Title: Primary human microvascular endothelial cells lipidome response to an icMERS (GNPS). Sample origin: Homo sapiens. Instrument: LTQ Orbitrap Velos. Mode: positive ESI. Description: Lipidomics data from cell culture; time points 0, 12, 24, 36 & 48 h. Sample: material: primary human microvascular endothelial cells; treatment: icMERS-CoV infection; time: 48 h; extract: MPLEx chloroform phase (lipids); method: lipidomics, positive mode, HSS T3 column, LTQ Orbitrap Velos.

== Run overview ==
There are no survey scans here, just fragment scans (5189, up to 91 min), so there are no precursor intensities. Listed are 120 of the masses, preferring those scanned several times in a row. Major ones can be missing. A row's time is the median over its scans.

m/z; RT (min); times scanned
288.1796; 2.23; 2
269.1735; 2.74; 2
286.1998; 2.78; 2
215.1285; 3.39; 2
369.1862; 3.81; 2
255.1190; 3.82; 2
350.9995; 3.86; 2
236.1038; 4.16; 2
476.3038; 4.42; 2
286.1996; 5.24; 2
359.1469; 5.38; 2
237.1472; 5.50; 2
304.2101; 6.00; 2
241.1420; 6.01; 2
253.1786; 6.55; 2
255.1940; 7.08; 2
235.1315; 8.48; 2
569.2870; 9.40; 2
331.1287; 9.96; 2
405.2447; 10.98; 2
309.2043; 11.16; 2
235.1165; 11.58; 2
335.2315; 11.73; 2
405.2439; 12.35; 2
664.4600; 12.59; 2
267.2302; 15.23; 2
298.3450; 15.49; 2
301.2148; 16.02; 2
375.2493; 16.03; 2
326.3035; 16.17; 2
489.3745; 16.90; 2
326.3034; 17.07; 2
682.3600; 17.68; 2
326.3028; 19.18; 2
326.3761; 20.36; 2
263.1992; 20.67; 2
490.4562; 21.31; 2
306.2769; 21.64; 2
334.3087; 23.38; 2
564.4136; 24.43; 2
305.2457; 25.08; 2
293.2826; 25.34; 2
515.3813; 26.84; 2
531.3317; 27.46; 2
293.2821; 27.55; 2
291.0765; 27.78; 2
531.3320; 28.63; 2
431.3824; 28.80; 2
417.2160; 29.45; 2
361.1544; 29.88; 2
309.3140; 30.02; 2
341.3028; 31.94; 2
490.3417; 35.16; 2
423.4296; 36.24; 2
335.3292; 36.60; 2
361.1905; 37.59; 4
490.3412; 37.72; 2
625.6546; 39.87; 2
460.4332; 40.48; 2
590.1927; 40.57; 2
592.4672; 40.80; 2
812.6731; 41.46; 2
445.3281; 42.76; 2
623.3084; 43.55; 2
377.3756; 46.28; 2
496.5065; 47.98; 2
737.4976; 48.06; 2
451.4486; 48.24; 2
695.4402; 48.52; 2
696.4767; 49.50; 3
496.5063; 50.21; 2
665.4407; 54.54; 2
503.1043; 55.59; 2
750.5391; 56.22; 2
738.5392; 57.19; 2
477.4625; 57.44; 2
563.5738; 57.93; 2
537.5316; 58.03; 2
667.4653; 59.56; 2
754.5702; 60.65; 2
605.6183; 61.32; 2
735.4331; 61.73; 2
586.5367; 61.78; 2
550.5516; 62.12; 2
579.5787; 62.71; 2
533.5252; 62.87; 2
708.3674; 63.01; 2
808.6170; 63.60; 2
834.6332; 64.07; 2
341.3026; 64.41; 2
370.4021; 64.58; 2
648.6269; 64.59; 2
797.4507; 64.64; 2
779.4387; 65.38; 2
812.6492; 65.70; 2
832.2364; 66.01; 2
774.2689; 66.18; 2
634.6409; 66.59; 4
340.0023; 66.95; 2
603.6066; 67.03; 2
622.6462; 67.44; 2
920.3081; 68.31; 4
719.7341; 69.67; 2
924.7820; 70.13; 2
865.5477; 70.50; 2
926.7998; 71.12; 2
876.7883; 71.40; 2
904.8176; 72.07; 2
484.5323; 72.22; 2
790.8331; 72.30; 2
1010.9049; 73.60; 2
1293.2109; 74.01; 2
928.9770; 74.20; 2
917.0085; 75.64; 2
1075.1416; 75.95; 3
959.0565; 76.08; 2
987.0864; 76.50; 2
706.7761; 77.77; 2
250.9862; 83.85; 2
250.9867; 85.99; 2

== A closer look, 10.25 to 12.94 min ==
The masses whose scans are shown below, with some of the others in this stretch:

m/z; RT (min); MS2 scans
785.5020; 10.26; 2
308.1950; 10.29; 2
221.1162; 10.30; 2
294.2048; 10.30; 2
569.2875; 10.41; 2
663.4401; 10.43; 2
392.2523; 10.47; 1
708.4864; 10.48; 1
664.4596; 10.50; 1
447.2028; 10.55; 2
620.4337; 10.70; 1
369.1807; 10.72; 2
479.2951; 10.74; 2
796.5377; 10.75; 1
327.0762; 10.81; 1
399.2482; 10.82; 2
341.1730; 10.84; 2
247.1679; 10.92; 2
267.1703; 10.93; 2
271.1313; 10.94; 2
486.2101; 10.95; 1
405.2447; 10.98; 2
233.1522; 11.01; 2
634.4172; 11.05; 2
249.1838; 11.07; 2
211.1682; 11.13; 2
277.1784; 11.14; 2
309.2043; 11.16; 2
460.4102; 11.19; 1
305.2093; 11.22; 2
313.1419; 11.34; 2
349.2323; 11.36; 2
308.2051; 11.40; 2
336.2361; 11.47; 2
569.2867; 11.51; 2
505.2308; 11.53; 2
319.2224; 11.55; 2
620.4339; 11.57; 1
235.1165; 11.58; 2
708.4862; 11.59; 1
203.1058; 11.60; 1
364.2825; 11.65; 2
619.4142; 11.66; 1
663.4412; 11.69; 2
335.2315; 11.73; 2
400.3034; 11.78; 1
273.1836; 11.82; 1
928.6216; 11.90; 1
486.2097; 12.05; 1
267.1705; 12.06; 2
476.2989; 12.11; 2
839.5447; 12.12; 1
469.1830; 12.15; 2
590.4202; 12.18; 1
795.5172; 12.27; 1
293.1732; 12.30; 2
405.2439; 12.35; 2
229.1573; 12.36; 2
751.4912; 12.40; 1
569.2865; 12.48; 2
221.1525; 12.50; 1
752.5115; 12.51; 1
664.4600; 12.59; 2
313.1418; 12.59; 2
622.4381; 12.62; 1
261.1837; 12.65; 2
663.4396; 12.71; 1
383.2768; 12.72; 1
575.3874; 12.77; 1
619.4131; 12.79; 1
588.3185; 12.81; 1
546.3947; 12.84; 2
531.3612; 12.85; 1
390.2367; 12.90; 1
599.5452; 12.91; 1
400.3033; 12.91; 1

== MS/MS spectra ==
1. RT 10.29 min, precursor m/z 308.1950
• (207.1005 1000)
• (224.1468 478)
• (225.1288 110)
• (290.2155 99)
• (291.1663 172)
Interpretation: Ion formula C16H26N3O3+; adduct and structure open.
Peak formulas, by exact mass:
  m/z 207.1005 C12H15O3+

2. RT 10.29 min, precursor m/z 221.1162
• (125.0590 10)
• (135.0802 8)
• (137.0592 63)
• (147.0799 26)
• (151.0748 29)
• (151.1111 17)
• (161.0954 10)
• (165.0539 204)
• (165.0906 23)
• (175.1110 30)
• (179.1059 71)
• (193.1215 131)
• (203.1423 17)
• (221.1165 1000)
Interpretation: Ion formula C13H17O3+; adduct and structure open.
Peak formulas, by exact mass:
  m/z 125.0590 C7H9O2+ loss of C6H8O
  m/z 135.0802 C9H11O+ loss of C4H6O2
  m/z 137.0592 C8H9O2+ loss of C5H8O
  m/z 147.0799 C10H11O+ loss of C3H6O2
  m/z 151.0748 C9H11O2+ loss of C4H6O
  m/z 151.1111 C10H15O+ loss of C3H2O2
  m/z 161.0954 C11H13O+ loss of C2H4O2
  m/z 165.0539 C9H9O3+ loss of C4H8
  m/z 165.0906 C10H13O2+ loss of C3H4O
  m/z 175.1110 C12H15O+ loss of CH2O2
  m/z 179.1059 C11H15O2+ loss of C2H2O
  m/z 193.1215 C12H17O2+ loss of CO
  m/z 221.1165 precursor

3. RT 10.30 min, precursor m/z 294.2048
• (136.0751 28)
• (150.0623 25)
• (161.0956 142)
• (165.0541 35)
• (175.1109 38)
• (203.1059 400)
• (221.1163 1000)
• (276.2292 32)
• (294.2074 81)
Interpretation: Likely formula C17H24O3 ([M+NH4]+, ion C17H28NO3+). Likely class: Benzene and substituted derivatives.
Peak formulas, by exact mass:
  m/z 161.0956 C11H13O+
  m/z 221.1163 C13H17O3+ loss of C4H11N
  m/z 294.2074 precursor

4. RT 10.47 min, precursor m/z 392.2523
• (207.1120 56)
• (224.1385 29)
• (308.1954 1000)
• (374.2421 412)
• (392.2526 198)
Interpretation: Likely formula C21H33N3O4 ([M+H]+, ion C21H34N3O4+).
Chance of each structure for C21H33N3O4 [M+H]+:
  0.04 CC(C)(C)C(=O)Nc1cc(NC(=O)C(C)(C)C)c(O)c(NC(=O)C(C)(C)C)c1 (in silico)
  0.04 CC(C)CC(=O)Nc1cc(NC(=O)CC(C)C)c(O)c(NC(=O)CC(C)C)c1 (in silico)
  0.03 CCCCC(=O)Nc1cc(NC(=O)CCCC)c(O)c(NC(=O)CCCC)c1 (in silico)
  0.89 other
Peak formulas, by exact mass:
  m/z 207.1120 C11H15N2O2+
  m/z 308.1954 C16H26N3O3+ loss of C5H8O
  m/z 374.2421 C21H32N3O3+ loss of H2O
  m/z 392.2526 precursor

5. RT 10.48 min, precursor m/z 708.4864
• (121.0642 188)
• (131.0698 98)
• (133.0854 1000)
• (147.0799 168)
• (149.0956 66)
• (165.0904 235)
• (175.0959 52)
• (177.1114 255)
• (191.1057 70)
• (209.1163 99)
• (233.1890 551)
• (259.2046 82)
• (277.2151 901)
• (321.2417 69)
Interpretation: Likely formula C36H66O12 ([M+NH4]+, ion C36H70NO12+).
Chance of each structure for C36H66O12 [M+NH4]+:
  0.44 Octoxynol-11, CC(C)(C)CC(C)(C)c1ccc(OCCOCCOCCOCCOCCOCCOCCOCCOCCOCCOCCO)cc1
  0.20 CCCCCCCCc1ccc(OCCOCCOCCOCCOCCOCCOCCOCCOCCOCCOCCO)cc1
  0.36 other
Peak formulas, by exact mass:
  m/z 121.0642 C8H9O+
  m/z 131.0698 C6H11O3+
  m/z 133.0854 C6H13O3+
  m/z 147.0799 C10H11O+
  m/z 149.0956 C10H13O+
  m/z 165.0904 C10H13O2+
  m/z 175.0959 C8H15O4+
  m/z 177.1114 C8H17O4+
  m/z 191.1057 C12H15O2+
  m/z 209.1163 C12H17O3+
  m/z 233.1890 C16H25O+
  m/z 259.2046 C18H27O+
  m/z 277.2151 C18H29O2+
  m/z 321.2417 C20H33O3+

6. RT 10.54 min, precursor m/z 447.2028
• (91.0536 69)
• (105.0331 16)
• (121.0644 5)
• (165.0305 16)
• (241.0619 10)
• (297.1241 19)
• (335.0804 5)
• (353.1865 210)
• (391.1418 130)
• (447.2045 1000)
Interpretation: Losses from the precursor: C4H8 to 391.1418. By mass alone: 91.0536 C7H7+. Often a marker: 91.0536 (benzyl or tropylium); isomers are possible. Tentative formulas, best first: C21H37O6P2+, score 0.34. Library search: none.

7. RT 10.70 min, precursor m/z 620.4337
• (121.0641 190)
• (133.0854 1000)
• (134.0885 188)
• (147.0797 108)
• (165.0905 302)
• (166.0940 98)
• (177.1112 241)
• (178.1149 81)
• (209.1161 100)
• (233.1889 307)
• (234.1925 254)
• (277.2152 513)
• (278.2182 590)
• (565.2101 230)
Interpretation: Likely formula C32H58O10 ([M+NH4]+, ion C32H62NO10+).
Chance of each structure for C32H58O10 [M+NH4]+:
  0.44 Igepal CA, CC(C)(C)CC(C)(C)c1ccc(OCCOCCOCCOCCOCCOCCOCCOCCOCCO)cc1
  0.08 CCCCCCCCc1ccc(OCCOCCOCCOCCOCCOCCOCCOCCOCCO)cc1
  0.48 other
Peak formulas, by exact mass:
  m/z 121.0641 C8H9O+
  m/z 133.0854 C6H13O3+
  m/z 147.0797 C10H11O+
  m/z 165.0905 C10H13O2+
  m/z 177.1112 C8H17O4+
  m/z 209.1161 C12H17O3+
  m/z 233.1889 C16H25O+
  m/z 277.2152 C18H29O2+

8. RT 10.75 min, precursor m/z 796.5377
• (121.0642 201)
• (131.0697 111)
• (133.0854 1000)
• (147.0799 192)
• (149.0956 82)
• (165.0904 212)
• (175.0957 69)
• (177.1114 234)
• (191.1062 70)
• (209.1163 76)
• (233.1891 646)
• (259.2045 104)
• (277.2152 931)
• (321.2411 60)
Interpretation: Likely formula C40H74O14 ([M+NH4]+, ion C40H78NO14+).
Chance of each structure for C40H74O14 [M+NH4]+:
  0.46 Triton X-100.13, CC(C)(C)CC(C)(C)c1ccc(OCCOCCOCCOCCOCCOCCOCCOCCOCCOCCOCCOCCOCCO)cc1
  0.13 CCCCCCCCc1ccc(OCCOCCOCCOCCOCCOCCOCCOCCOCCOCCOCCOCCOCCO)cc1
  0.41 other
Peak formulas, by exact mass:
  m/z 121.0642 C8H9O+
  m/z 131.0697 C6H11O3+
  m/z 133.0854 C6H13O3+
  m/z 147.0799 C10H11O+
  m/z 149.0956 C10H13O+
  m/z 165.0904 C10H13O2+
  m/z 175.0957 C8H15O4+
  m/z 177.1114 C8H17O4+
  m/z 191.1062 C12H15O2+
  m/z 209.1163 C12H17O3+
  m/z 233.1891 C16H25O+
  m/z 259.2045 C18H27O+
  m/z 277.2152 C18H29O2+
  m/z 321.2411 C20H33O3+

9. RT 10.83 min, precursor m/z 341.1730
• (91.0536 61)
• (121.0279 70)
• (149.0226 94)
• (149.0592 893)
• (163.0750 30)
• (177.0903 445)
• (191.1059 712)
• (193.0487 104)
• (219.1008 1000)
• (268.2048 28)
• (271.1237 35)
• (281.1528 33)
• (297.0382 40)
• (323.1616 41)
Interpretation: Ion formula C21H25O4+; adduct and structure open. Likely class: Organooxygen compounds.
Peak formulas, by exact mass:
  m/z 91.0536 C7H7+
  m/z 121.0279 C7H5O2+
  m/z 149.0226 C8H5O3+
  m/z 149.0592 C9H9O2+
  m/z 177.0903 C11H13O2+
  m/z 191.1059 C12H15O2+
  m/z 193.0487 C10H9O4+
  m/z 219.1008 C13H15O3+
  m/z 323.1616 C21H23O3+ loss of H2O

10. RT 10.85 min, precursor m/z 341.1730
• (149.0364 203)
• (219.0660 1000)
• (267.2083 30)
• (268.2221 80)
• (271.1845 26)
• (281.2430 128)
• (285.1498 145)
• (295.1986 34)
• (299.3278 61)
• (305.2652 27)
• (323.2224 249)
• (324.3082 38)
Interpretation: Ion formula C21H25O4+; adduct and structure open. A better scan would help confirm this.

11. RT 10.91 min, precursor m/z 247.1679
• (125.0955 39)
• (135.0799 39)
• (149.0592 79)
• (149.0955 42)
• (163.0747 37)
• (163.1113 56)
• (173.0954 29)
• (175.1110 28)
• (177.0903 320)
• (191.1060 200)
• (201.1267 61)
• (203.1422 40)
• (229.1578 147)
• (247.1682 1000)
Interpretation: Ion formula C16H23O2+; adduct and structure open.
Peak formulas, by exact mass:
  m/z 125.0955 C8H13O+
  m/z 135.0799 C9H11O+
  m/z 149.0592 C9H9O2+ loss of C7H14
  m/z 149.0955 C10H13O+ loss of C6H10O
  m/z 163.0747 C10H11O2+ loss of C6H12
  m/z 163.1113 C11H15O+ loss of C5H8O
  m/z 173.0954 C12H13O+ loss of C4H10O
  m/z 175.1110 C12H15O+ loss of C4H8O
  m/z 177.0903 C11H13O2+ loss of C5H10
  m/z 191.1060 C12H15O2+ loss of C4H8
  m/z 201.1267 C14H17O+ loss of C2H6O
  m/z 203.1422 C14H19O+ loss of C2H4O
  m/z 229.1578 C16H21O+ loss of H2O
  m/z 247.1682 precursor

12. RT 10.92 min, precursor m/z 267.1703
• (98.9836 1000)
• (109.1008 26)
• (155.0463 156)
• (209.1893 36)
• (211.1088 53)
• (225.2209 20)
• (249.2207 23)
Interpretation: [M+H]+ of C12H27O4P: Tributyl phosphate, CCCCOP(=O)(OCCCC)OCCCC. Likely class: Organic phosphoric acids and derivatives.
Chance of each structure for C12H27O4P [M+H]+:
  0.90 Tributyl phosphate, CCCCOP(=O)(OCCCC)OCCCC
  0.10 other
Peak formulas, by exact mass:
  m/z 98.9836 H4O4P+
  m/z 155.0463 C4H12O4P+
  m/z 211.1088 C8H20O4P+ (piece *OP(=O)(OCCCC)OCCCC)

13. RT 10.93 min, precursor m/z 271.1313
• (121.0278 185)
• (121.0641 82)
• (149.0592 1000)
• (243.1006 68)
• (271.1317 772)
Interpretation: Ion formula C17H19O3+; adduct and structure open. Likely class: Benzene and substituted derivatives.
Peak formulas, by exact mass:
  m/z 121.0278 C7H5O2+
  m/z 121.0641 C8H9O+
  m/z 149.0592 C9H9O2+
  m/z 243.1006 C15H15O3+ loss of C2H4
  m/z 271.1317 precursor

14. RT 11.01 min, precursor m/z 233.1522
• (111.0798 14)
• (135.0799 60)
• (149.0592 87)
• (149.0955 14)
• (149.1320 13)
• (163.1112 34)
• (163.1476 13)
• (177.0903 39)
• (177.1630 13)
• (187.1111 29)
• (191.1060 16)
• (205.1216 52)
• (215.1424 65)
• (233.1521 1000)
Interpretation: Ion formula C15H21O2+; adduct and structure open.
Peak formulas, by exact mass:
  m/z 111.0798 C7H11O+
  m/z 135.0799 C9H11O+ loss of C6H10O
  m/z 149.0592 C9H9O2+ loss of C6H12
  m/z 149.0955 C10H13O+ loss of C5H8O
  m/z 149.1320 C11H17+ loss of C4H4O2
  m/z 163.1112 C11H15O+ loss of C4H6O
  m/z 163.1476 C12H19+ loss of C3H2O2
  m/z 177.0903 C11H13O2+ loss of C4H8
  m/z 177.1630 C13H21+ loss of C2O2
  m/z 187.1111 C13H15O+ loss of C2H6O
  m/z 191.1060 C12H15O2+ loss of C3H6
  m/z 205.1216 C13H17O2+ loss of C2H4
  m/z 215.1424 C15H19O+ loss of H2O
  m/z 233.1521 precursor

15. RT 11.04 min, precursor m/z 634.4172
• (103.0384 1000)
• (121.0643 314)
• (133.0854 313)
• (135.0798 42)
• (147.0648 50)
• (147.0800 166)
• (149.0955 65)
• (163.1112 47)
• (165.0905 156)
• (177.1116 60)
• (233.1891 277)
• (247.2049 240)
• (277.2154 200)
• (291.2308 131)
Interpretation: By mass alone: 149.0955 C10H13O+, 133.0854 C6H13O3+, 121.0643 C8H9O+, 103.0384 C4H7O3+. Often a marker: 133.0854 (polyethylene glycol unit); isomers are possible. Tentative formulas, best first: C38H56N3O5+, score 0.20. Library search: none.

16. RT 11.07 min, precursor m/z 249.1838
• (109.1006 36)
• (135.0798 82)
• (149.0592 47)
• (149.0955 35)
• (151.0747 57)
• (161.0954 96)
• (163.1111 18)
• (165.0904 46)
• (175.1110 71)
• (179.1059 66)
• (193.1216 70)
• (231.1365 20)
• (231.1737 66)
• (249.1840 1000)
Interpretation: Ion formula C16H25O2+; adduct and structure open.
Peak formulas, by exact mass:
  m/z 109.1006 C8H13+
  m/z 135.0798 C9H11O+
  m/z 149.0592 C9H9O2+
  m/z 149.0955 C10H13O+
  m/z 151.0747 C9H11O2+ loss of C7H14
  m/z 161.0954 C11H13O+ loss of C5H12O
  m/z 163.1111 C11H15O+ loss of C5H10O
  m/z 165.0904 C10H13O2+ loss of C6H12
  m/z 175.1110 C12H15O+ loss of C4H10O
  m/z 179.1059 C11H15O2+ loss of C5H10
  m/z 193.1216 C12H17O2+ loss of C4H8
  m/z 231.1737 C16H23O+ loss of H2O
  m/z 249.1840 precursor

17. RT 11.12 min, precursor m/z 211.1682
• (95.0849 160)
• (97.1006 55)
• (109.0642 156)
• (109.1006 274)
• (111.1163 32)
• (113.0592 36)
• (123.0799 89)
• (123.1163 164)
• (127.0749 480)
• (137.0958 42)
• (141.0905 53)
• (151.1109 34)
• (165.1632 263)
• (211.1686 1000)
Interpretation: Likely formula C13H22O2 ([M+H]+, ion C13H23O2+).
Chance of each structure for C13H22O2 [M+H]+:
  0.17 2-heptyl-3,4-dimethyl-2H-furan-5-one, CCCCCCCC1OC(=O)C(C)=C1C
  0.04 5-methyl-3-(5-methylheptyl)furan-2(5H)-one, CCC(C)CCCCC1=CC(C)OC1=O
  0.03 3-nonylideneoxolan-2-one, CCCCCCCCC=C1CCOC1=O
  0.76 other
Peak formulas, by exact mass:
  m/z 95.0849 C7H11+
  m/z 97.1006 C7H13+
  m/z 109.0642 C7H9O+
  m/z 109.1006 C8H13+
  m/z 111.1163 C8H15+
  m/z 113.0592 C6H9O2+ loss of C7H14
  m/z 123.0799 C8H11O+ loss of C5H12O
  m/z 123.1163 C9H15+ loss of C4H8O2
  m/z 127.0749 C7H11O2+ loss of C6H12
  m/z 137.0958 C9H13O+ loss of C4H10O
  m/z 141.0905 C8H13O2+ loss of C5H10
  m/z 151.1109 C10H15O+ loss of C3H8O
  m/z 165.1632 C12H21+ loss of CH2O2
  m/z 211.1686 precursor

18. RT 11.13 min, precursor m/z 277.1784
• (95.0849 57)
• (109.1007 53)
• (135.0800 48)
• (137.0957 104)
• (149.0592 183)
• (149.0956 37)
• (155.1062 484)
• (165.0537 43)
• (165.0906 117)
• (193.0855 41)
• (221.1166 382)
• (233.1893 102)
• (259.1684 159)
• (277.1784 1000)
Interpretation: Ion formula C17H25O3+; adduct and structure open.
Peak formulas, by exact mass:
  m/z 95.0849 C7H11+
  m/z 109.1007 C8H13+
  m/z 135.0800 C9H11O+
  m/z 137.0957 C9H13O+
  m/z 149.0592 C9H9O2+
  m/z 149.0956 C10H13O+
  m/z 155.1062 C9H15O2+
  m/z 165.0537 C9H9O3+
  m/z 165.0906 C10H13O2+
  m/z 193.0855 C11H13O3+ loss of C6H12
  m/z 221.1166 C13H17O3+ loss of C4H8
  m/z 233.1893 C16H25O+ loss of CO2
  m/z 259.1684 C17H23O2+ loss of H2O
  m/z 277.1784 precursor

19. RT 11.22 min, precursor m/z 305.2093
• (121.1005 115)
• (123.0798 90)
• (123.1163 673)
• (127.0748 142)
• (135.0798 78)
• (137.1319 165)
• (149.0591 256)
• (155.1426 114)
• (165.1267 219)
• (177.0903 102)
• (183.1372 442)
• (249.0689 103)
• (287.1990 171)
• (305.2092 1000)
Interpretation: Ion formula C19H29O3+; adduct and structure open.
Peak formulas, by exact mass:
  m/z 121.1005 C9H13+
  m/z 123.0798 C8H11O+
  m/z 123.1163 C9H15+
  m/z 127.0748 C7H11O2+
  m/z 135.0798 C9H11O+
  m/z 137.1319 C10H17+
  m/z 149.0591 C9H9O2+
  m/z 155.1426 C10H19O+
  m/z 165.1267 C11H17O+
  m/z 177.0903 C11H13O2+
  m/z 183.1372 C11H19O2+
  m/z 287.1990 C19H27O2+ loss of H2O
  m/z 305.2092 precursor

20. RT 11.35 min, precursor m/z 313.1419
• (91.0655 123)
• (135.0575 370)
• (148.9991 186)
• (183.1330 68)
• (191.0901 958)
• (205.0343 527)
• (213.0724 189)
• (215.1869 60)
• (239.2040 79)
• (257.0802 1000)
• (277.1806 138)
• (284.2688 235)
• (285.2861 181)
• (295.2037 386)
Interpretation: Ion formula probably C19H21O4+. Some main peaks are unassigned, so the spectrum may be mixed.

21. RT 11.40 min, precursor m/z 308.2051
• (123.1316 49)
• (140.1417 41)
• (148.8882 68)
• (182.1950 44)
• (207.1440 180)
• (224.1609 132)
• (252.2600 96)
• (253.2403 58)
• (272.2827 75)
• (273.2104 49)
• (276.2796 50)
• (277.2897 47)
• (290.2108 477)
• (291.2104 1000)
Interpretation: Ion formula probably C14H30NO6+. Another ion of the same compound would help confirm this. Some main peaks are unassigned, so the spectrum may be mixed.

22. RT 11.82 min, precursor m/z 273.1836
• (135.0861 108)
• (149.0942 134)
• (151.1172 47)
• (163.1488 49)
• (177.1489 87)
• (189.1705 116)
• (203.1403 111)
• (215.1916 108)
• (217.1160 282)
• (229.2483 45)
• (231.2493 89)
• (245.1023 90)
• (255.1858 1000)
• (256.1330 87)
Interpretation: Ion formula C18H25O2+; adduct and structure open. A better scan would help confirm this. Some main peaks are unassigned, so the spectrum may be mixed.

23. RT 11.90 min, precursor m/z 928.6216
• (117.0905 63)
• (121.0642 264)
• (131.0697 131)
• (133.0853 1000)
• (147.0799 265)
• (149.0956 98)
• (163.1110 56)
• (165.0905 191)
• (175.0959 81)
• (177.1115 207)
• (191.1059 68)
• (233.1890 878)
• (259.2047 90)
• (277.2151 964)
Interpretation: Likely formula C46H86O17 ([M+NH4]+, ion C46H90NO17+).
Chance of each structure for C46H86O17 [M+NH4]+:
  0.27 CC(C)(C)CC(C)(C)c1ccc(OCCOCCOCCOCCOCCOCCOCCOCCOCCOCCOCCOCCOCCOCCOCCOCCO)cc1
  0.13 CCCCCCCCc1ccc(OCCOCCOCCOCCOCCOCCOCCOCCOCCOCCOCCOCCOCCOCCOCCOCCO)cc1
  0.60 other
Peak formulas, by exact mass:
  m/z 117.0905 C6H13O2+
  m/z 121.0642 C8H9O+
  m/z 131.0697 C6H11O3+
  m/z 133.0853 C6H13O3+
  m/z 147.0799 C10H11O+
  m/z 149.0956 C10H13O+
  m/z 163.1110 C11H15O+
  m/z 165.0905 C10H13O2+
  m/z 175.0959 C8H15O4+
  m/z 177.1115 C8H17O4+
  m/z 191.1059 C12H15O2+
  m/z 233.1890 C16H25O+
  m/z 259.2047 C18H27O+
  m/z 277.2151 C18H29O2+

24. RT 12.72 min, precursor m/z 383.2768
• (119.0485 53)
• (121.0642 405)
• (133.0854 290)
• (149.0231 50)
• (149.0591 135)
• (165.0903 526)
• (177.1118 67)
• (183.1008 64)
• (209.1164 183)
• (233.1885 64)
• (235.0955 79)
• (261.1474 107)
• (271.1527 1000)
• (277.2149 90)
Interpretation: Likely Triton X-45(n=4), CC(C)(C)CC(C)(C)c1ccc(OCCOCCOCCOCCO)cc1 (C22H38O5, [M+H]+). Likely class: Benzene and substituted derivatives.
Chance of each structure for C22H38O5 [M+H]+:
  0.75 Triton X-45(n=4), CC(C)(C)CC(C)(C)c1ccc(OCCOCCOCCOCCO)cc1
  0.25 other
Peak formulas, by exact mass:
  m/z 119.0485 C8H7O+
  m/z 121.0642 C8H9O+
  m/z 149.0231 C8H5O3+
  m/z 149.0591 C9H9O2+
  m/z 165.0903 C10H13O2+
  m/z 183.1008 C10H15O3+
  m/z 209.1164 C12H17O3+
  m/z 233.1885 C16H25O+ (piece *CCOc1ccc(C(C)(C)CC(C)(C)C)cc1)
  m/z 271.1527 C14H23O5+ (piece *c1ccc(OCCOCCOCCOCCO)cc1)
  m/z 277.2149 C18H29O2+ (piece *CCOCCOc1ccc(C(C)(C)CC(C)(C)C)cc1)

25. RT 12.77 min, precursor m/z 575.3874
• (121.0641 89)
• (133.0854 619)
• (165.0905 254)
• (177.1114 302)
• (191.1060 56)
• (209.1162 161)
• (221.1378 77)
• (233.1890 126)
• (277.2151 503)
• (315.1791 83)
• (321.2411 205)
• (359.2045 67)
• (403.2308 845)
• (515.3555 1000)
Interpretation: By mass alone: 133.0854 C6H13O3+, 121.0641 C8H9O+. Often a marker: 133.0854 (polyethylene glycol unit); isomers are possible. Formula: undetermined. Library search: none.

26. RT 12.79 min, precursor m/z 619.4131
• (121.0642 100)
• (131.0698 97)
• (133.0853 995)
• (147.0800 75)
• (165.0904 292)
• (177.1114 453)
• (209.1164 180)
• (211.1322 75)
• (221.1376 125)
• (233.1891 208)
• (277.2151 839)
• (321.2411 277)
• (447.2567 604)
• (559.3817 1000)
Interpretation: By mass alone: 133.0853 C6H13O3+, 131.0698 C6H11O3+, 121.0642 C8H9O+. Often a marker: 133.0853 (polyethylene glycol unit); isomers are possible. Tentative formulas, best first: C31H59N2O10+, score 0.42. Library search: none.

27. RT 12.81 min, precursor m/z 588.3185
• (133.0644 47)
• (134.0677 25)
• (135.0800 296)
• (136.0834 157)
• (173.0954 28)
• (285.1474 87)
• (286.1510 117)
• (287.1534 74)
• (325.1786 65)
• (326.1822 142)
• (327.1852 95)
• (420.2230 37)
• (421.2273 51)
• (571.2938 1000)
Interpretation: Ion formula probably C36H44NO6+. The selected precursor is its M+2 isotope peak.

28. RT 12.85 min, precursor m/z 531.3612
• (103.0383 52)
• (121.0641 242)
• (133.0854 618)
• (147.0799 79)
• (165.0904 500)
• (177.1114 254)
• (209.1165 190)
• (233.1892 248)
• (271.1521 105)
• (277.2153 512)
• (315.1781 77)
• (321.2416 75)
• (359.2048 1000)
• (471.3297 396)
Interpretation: Ion formula probably C27H51N2O8+.
Chance of each structure for C27H47NO8 [M+NH4]+:
  0.20 CC(C)(C)CC(C)(C)c1ccc(OCCOCCOCCOCCOCCOCCOC(N)=O)cc1 (in silico)
  0.80 other
Peak formulas, by exact mass:
  m/z 103.0383 C4H7O3+
  m/z 121.0641 C8H9O+
  m/z 147.0799 C10H11O+
  m/z 165.0904 C10H13O2+
  m/z 209.1165 C12H17O3+
  m/z 233.1892 C16H25O+
  m/z 271.1521 C14H23O5+
  m/z 277.2153 C18H29O2+
  m/z 315.1781 C16H27O6+
  m/z 321.2416 C20H33O3+
  m/z 359.2048 C18H31O7+
  m/z 471.3297 C26H47O7+ loss of CH4N2O

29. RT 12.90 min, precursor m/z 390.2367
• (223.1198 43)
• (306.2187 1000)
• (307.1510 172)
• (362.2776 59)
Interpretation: Tentative formulas, best first: C21H32N3O4+, score 0.28. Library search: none.

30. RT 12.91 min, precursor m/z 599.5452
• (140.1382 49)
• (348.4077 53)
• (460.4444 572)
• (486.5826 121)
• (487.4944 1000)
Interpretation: Likely formula C35H66N8 ([M+H]+, ion C35H67N8+). A better scan would help confirm this.
Chance of each structure for C35H66N8 [M+H]+:
  0.20 CC(C)(C)CC(C)(C)Nc1nc2nc(n1)N(C1CC(C)(C)NC(C)(C)C1)CCCCCCN2C1CC(C)(C)NC(C)(C)C1
  0.05 Cc1nc(NC2CCCCC2)nc(N(CCCCCCN(C)C2CC(C)(C)NC(C)(C)C2)C2CC(C)(C)NC(C)(C)C2)n1
  0.75 other

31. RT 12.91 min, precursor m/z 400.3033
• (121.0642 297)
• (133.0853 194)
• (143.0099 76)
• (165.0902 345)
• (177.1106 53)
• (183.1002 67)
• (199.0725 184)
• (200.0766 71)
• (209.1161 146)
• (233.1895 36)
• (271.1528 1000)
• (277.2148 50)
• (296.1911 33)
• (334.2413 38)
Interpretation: Likely Triton X-45(n=4), CC(C)(C)CC(C)(C)c1ccc(OCCOCCOCCOCCO)cc1 (C22H38O5, [M+NH4]+).
Chance of each structure for C22H38O5 [M+NH4]+:
  0.72 Triton X-45(n=4), CC(C)(C)CC(C)(C)c1ccc(OCCOCCOCCOCCO)cc1
  0.04 CCCCCC(C)(C)c1ccc(OCCOCCOCCOCCO)cc1
  0.24 other
Peak formulas, by exact mass:
  m/z 121.0642 C8H9O+
  m/z 165.0902 C10H13O2+
  m/z 183.1002 C10H15O3+
  m/z 209.1161 C12H17O3+
  m/z 271.1528 C14H23O5+ (piece *c1ccc(OCCOCCOCCOCCO)cc1)

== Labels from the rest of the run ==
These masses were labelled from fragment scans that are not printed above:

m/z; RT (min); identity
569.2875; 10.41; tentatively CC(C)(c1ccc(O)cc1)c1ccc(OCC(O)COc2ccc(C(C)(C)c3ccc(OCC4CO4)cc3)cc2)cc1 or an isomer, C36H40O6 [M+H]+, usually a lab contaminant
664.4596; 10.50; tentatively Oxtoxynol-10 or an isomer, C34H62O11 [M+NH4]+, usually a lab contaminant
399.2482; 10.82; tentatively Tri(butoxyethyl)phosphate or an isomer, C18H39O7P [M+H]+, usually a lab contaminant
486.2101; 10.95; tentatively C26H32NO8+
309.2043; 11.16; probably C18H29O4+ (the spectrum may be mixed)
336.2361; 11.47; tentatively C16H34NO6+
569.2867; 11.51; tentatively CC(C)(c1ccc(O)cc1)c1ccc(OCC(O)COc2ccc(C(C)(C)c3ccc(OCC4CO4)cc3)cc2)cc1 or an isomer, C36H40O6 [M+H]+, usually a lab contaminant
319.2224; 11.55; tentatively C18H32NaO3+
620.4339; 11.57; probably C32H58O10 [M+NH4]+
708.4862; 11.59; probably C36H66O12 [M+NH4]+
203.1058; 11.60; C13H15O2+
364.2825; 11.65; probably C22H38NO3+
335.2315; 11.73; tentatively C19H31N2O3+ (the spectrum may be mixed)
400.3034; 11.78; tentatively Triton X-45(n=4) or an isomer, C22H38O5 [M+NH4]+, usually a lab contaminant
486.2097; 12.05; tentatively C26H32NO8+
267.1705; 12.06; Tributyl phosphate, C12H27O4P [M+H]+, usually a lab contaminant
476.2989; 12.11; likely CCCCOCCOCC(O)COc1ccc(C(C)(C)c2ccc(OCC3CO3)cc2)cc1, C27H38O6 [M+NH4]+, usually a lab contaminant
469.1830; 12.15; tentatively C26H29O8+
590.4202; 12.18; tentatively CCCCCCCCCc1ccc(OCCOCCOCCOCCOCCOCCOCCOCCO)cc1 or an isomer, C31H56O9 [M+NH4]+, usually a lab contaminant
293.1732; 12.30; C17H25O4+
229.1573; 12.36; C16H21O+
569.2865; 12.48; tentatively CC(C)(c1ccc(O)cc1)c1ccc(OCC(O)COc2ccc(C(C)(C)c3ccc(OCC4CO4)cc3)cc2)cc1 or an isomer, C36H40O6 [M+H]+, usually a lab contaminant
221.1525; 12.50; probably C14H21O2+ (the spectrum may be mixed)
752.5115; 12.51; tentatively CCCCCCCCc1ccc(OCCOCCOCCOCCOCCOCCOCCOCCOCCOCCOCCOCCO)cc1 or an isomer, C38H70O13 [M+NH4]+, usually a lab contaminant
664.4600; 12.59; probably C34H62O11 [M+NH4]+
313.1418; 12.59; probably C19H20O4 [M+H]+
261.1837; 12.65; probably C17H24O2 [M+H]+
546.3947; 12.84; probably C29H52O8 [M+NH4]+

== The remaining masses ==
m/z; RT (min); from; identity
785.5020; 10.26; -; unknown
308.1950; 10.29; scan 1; C16H26N3O3+
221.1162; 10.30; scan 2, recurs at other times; C13H17O3+ (perhaps background, or a peak's tail)
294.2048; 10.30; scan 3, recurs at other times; probably C17H24O3 [M+NH4]+ (perhaps background, or a peak's tail)
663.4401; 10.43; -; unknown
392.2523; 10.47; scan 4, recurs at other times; probably C21H33N3O4 [M+H]+ (perhaps background, or a peak's tail)
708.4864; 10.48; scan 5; probably C36H66O12 [M+NH4]+
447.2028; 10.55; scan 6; unknown
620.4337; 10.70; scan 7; probably C32H58O10 [M+NH4]+
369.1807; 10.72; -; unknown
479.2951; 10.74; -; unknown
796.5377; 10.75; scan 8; probably C40H74O14 [M+NH4]+
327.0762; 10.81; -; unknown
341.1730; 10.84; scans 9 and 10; C21H25O4+
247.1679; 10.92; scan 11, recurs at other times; C16H23O2+ (perhaps background, or a peak's tail)
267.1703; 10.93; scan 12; Tributyl phosphate, C12H27O4P [M+H]+, usually a lab contaminant
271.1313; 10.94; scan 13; C17H19O3+
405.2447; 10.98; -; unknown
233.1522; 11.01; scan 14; C15H21O2+
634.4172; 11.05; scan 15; unknown
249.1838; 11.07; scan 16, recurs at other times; C16H25O2+ (perhaps background, or a peak's tail)
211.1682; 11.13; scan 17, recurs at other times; probably C13H22O2 [M+H]+ (perhaps background, or a peak's tail)
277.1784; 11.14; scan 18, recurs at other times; C17H25O3+ (perhaps background, or a peak's tail)
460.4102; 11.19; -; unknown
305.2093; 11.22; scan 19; C19H29O3+
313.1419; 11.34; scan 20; tentatively C19H21O4+ (the spectrum may be mixed)
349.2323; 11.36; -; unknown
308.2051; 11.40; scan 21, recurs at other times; tentatively C14H30NO6+ (the spectrum may be mixed) (perhaps background, or a peak's tail)
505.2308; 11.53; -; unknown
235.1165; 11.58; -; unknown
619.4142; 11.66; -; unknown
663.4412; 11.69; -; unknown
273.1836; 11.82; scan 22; probably C18H25O2+ (the spectrum may be mixed)
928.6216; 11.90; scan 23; probably C46H86O17 [M+NH4]+
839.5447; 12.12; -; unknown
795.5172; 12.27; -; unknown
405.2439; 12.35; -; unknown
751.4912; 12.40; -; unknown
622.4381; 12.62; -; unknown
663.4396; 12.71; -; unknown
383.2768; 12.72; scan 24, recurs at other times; likely Triton X-45(n=4), C22H38O5 [M+H]+, usually a lab contaminant (perhaps background, or a peak's tail)
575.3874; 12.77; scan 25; unknown
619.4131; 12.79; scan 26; unknown
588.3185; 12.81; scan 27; perhaps an isotope peak of C36H44NO6+
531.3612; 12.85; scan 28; tentatively C27H51N2O8+
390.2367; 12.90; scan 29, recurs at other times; unknown (perhaps background, or a peak's tail)
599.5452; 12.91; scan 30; probably C35H66N8 [M+H]+
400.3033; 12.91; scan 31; likely Triton X-45(n=4), C22H38O5 [M+NH4]+, usually a lab contaminant